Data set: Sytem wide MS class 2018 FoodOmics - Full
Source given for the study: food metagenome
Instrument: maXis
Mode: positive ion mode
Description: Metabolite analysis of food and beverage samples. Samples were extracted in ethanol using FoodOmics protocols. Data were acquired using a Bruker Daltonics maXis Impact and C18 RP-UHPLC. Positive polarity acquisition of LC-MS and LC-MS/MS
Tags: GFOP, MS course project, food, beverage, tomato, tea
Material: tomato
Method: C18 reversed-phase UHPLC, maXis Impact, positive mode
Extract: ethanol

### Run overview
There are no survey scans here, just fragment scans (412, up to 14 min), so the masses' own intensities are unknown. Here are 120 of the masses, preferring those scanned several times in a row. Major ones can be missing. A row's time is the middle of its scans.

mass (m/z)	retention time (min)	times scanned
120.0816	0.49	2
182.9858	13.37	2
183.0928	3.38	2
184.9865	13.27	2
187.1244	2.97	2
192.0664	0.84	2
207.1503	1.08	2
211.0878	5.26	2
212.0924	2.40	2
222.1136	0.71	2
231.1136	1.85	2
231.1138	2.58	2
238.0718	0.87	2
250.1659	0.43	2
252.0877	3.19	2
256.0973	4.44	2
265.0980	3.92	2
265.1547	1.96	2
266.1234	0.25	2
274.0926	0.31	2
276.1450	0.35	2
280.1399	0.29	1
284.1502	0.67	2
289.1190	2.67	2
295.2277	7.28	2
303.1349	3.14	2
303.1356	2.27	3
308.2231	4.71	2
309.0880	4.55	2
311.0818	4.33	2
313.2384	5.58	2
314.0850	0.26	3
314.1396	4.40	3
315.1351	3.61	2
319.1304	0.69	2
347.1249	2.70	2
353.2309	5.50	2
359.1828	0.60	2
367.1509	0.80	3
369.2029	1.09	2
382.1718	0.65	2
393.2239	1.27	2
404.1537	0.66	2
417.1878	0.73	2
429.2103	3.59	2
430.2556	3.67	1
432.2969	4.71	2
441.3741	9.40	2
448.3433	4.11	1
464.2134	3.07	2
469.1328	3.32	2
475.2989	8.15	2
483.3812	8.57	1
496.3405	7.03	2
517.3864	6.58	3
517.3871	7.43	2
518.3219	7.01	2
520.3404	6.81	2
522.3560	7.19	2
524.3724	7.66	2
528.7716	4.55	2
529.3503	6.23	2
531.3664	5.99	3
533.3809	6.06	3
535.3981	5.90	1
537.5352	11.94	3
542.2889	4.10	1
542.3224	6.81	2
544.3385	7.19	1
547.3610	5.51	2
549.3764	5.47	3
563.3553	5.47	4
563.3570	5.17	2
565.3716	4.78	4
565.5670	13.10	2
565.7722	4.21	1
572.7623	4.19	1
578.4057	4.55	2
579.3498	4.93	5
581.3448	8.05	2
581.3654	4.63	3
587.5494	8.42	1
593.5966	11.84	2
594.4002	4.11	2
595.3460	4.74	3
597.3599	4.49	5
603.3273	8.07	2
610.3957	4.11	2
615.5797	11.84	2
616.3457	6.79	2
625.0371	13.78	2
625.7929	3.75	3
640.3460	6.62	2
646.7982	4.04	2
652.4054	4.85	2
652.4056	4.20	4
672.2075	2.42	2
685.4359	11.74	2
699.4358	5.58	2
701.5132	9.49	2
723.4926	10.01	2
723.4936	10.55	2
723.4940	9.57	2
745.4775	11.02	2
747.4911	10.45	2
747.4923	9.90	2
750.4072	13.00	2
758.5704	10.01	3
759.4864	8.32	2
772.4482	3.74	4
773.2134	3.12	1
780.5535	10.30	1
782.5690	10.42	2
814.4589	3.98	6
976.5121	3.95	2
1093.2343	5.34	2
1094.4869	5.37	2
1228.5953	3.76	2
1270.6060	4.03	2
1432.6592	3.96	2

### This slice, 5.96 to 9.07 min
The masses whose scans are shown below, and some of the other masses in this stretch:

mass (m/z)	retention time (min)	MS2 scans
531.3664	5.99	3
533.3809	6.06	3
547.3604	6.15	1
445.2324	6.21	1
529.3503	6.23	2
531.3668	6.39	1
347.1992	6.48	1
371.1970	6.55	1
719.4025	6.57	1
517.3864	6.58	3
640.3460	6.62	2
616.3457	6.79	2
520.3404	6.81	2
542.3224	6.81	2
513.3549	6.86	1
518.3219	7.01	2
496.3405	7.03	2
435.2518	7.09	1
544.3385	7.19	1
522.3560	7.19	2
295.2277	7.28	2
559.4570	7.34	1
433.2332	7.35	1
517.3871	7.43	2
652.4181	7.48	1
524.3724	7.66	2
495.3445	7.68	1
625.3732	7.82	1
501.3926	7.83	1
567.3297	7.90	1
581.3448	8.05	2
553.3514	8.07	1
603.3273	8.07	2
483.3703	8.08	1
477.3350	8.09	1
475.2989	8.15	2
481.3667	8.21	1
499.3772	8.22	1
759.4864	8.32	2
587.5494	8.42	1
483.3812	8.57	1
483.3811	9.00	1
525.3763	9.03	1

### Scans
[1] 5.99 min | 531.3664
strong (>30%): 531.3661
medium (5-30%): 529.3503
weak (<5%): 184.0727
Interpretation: Ion formula C30H52NaO6+; adduct and structure open.

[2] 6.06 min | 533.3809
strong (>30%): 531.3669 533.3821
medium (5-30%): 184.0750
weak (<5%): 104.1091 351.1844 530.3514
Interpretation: Tentative formulas, best first: C27H53N2O8+ 0.09.

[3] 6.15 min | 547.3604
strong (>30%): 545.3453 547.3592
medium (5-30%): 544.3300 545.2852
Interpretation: Best ion formula, uncertain: C30H52NaO7+. A better scan would help confirm this.

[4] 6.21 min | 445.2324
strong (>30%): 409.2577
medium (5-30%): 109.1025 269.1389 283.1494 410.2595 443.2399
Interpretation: Losses from the precursor: HCl to 409.2577. Small ions: 109.1025 C8H13+.

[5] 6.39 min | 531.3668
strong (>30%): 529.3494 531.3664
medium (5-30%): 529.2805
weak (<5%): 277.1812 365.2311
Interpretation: Ion formula C30H52NaO6+; adduct and structure open.

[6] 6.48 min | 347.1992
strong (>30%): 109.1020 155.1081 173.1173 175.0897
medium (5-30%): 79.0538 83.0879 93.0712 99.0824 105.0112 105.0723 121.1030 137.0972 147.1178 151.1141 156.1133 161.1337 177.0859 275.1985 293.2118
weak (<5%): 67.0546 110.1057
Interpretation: Small ions: 161.1337 C12H17+, 155.1081 C9H15O2+, 147.1178 C11H15+, 121.1030 C9H13+, 109.1020 C8H13+, 93.0712 C7H9+.

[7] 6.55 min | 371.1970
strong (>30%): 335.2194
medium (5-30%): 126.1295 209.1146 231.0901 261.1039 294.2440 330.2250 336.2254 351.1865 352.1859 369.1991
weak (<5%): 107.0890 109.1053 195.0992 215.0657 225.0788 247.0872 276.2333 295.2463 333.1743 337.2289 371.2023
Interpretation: Likely formula C18H33ClO4 ([M+Na]+, ion C18H33ClNaO4+). A better scan would help confirm this. (p = 0.70).
Peak formulas, by exact mass:
  195.0992: C9H16NaO3+
  209.1146: C10H18NaO3+
  335.2194: C18H32NaO4+

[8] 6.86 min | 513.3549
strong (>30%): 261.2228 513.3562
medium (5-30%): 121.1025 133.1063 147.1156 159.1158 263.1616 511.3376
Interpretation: Best ion formula, uncertain: C30H50NaO5+. (p = 0.50).
Peak formulas, by exact mass:
  121.1025: C9H13+
  261.2228: C18H29O+
  263.1616: C14H24NaO3+
  513.3562: precursor

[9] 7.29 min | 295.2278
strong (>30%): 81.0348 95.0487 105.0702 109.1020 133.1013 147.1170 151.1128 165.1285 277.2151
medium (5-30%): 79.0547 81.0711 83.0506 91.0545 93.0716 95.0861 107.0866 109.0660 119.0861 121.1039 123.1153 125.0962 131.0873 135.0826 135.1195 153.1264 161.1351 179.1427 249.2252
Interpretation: Likely the lipid FA 18:3;O (C18H30O3, [M+H]+). (p = 0.70).
Peak formulas, by exact mass:
  79.0547: C6H7+
  81.0348: C5H5O+
  81.0711: C6H9+
  83.0506: C5H7O+
  91.0545: C7H7+
  95.0487: C6H7O+
  95.0861: C7H11+
  105.0702: C8H9+
  107.0866: C8H11+
  109.0660: C7H9O+
  109.1020: C8H13+
  119.0861: C9H11+
  125.0962: C8H13O+
  131.0873: C10H11+
  133.1013: C10H13+
  147.1170: C11H15+
  151.1128: C10H15O+
  165.1285: C11H17O+
  179.1427: C12H19O+

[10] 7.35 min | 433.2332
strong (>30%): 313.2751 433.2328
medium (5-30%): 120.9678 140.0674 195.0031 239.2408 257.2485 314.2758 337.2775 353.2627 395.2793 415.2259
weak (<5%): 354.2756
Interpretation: Ion formula C19H39NaO7P+; adduct and structure open.

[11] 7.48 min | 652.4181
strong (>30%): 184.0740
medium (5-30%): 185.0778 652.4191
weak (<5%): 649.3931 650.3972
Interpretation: A weak lead: PC 24:1;O2, C32H62NO10P, [M+H]+. (p = 0.57).
Peak formulas, by exact mass:
  184.0740: C5H15NO4P+
  652.4191: precursor

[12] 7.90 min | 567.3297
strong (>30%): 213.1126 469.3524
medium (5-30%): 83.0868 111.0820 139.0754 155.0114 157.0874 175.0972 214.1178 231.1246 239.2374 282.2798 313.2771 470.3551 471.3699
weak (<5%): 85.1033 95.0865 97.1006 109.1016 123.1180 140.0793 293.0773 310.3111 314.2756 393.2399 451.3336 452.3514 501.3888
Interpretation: Losses from the precursor: H3PO4 to 469.3524. Small ions: 157.0874 C8H13O3+, 111.0820 C7H11O+, 83.0868 C6H11+.

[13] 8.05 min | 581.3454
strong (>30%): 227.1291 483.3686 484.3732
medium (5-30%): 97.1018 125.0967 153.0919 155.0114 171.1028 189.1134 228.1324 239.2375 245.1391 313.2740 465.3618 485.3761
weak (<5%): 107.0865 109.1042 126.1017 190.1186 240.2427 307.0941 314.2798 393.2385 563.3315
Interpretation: A weak lead: PA 25:1;O2, C28H53O10P, [M+H]+. (p = 0.98).
Peak formulas, by exact mass:
  97.1018: C7H13+
  125.0967: C8H13O+
  153.0919: C9H13O2+
  155.0114: C3H8O5P+
  171.1028: C9H15O3+
  189.1134: C9H17O4+
  227.1291: C12H19O4+
  239.2375: C16H31O+
  245.1391: C12H21O5+
  313.2740: C19H37O3+
  483.3686: C28H51O6+

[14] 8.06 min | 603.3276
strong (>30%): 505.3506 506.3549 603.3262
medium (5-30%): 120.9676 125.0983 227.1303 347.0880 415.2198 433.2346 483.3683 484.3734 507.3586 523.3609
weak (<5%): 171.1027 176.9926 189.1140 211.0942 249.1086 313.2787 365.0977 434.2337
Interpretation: Appears at about the same time as scan 13, and the two masses fit one molecule, C28H53O10P, as [M+H]+ there and [M+Na]+ here. A weak lead: PA 25:1;O2, C28H53O10P, [M+Na]+. (p = 0.63).
Peak formulas, by exact mass:
  171.1027: C9H15O3+
  189.1140: C9H17O4+
  227.1303: C12H19O4+
  347.0880: C12H21NaO8P+
  483.3683: C26H52NaO6+
  505.3506: C28H50NaO6+
  523.3609: C28H52NaO7+
  603.3262: precursor

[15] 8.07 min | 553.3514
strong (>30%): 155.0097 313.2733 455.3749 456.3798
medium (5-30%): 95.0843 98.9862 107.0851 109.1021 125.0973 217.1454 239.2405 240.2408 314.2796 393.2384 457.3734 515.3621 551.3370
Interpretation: A weak lead: PA 24:0;O, C27H53O9P, [M+H]+. (p = 0.69).
Peak formulas, by exact mass:
  107.0851: C8H11+
  109.1021: C8H13+
  125.0973: C8H13O+
  217.1454: C11H21O4+
  313.2733: C19H37O3+
  455.3749: C27H51O5+

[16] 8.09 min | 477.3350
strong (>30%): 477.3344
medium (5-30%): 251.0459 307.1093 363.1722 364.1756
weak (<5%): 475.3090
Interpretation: Ion formula C30H46NaO3+; adduct and structure open. Another ion of the same compound would help confirm this.

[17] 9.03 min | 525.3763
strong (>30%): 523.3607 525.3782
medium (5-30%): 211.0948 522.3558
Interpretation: Likely formula C28H54O7 ([M+Na]+, ion C28H54NaO7+).

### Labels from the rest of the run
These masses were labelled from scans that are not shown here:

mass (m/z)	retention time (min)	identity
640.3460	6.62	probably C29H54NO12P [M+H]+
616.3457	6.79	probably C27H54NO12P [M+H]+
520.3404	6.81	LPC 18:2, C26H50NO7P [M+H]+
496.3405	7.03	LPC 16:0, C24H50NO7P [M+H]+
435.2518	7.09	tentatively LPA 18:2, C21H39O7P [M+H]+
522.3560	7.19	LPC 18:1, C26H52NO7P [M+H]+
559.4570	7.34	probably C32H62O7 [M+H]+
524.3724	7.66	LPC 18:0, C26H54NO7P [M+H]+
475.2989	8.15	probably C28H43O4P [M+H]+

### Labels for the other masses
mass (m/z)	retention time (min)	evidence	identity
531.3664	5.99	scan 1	probably C30H52NaO6+
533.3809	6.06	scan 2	unassigned
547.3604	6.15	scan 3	tentatively C30H52NaO7+
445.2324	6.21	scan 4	unassigned
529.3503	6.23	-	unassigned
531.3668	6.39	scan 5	probably C30H52NaO6+
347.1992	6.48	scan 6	unassigned
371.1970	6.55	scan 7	probably C18H33ClO4 [M+Na]+
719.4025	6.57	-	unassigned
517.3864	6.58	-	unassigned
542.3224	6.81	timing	probably [M+Na]+ of the molecule that gives 520.3404 (LPC 18:2)
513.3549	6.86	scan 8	tentatively C30H50NaO5+
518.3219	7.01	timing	probably [M+Na]+ of the molecule that gives 496.3405 (LPC 16:0)
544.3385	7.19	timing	probably [M+Na]+ of the molecule that gives 522.3560 (LPC 18:1)
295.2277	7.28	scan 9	likely FA 18:3;O, C18H30O3 [M+H]+
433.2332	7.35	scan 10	probably C19H39NaO7P+
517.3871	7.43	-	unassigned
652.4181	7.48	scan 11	tentatively PC 24:1;O2, C32H62NO10P [M+H]+
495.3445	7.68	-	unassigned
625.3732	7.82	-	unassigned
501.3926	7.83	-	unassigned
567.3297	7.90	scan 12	unassigned
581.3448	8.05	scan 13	tentatively PA 25:1;O2, C28H53O10P [M+H]+
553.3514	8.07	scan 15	tentatively PA 24:0;O, C27H53O9P [M+H]+
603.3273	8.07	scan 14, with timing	probably [M+Na]+ of the molecule that gives 581.3448 (tentatively PA 25:1;O2)
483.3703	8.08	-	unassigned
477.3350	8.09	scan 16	probably C30H46NaO3+
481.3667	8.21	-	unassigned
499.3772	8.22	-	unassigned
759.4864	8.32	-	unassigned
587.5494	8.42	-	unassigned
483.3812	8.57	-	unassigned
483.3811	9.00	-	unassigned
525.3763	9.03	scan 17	probably C28H54O7 [M+Na]+

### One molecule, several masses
- At 6.81 min, 2 masses probably come from one molecule, LPC 18:2 (C26H50NO7P): 520.3404 [M+H]+ and 542.3224 [M+Na]+.
- At 7.03 min, 2 masses probably come from one molecule, LPC 16:0 (C24H50NO7P): 496.3405 [M+H]+ and 518.3219 [M+Na]+.
- At 7.19 min, 2 masses probably come from one molecule, LPC 18:1 (C26H52NO7P): 522.3560 [M+H]+ and 544.3385 [M+Na]+.
- At 8.05 min, 2 masses probably come from one molecule, tentatively PA 25:1;O2 (C28H53O10P): 581.3448 [M+H]+ and 603.3273 [M+Na]+.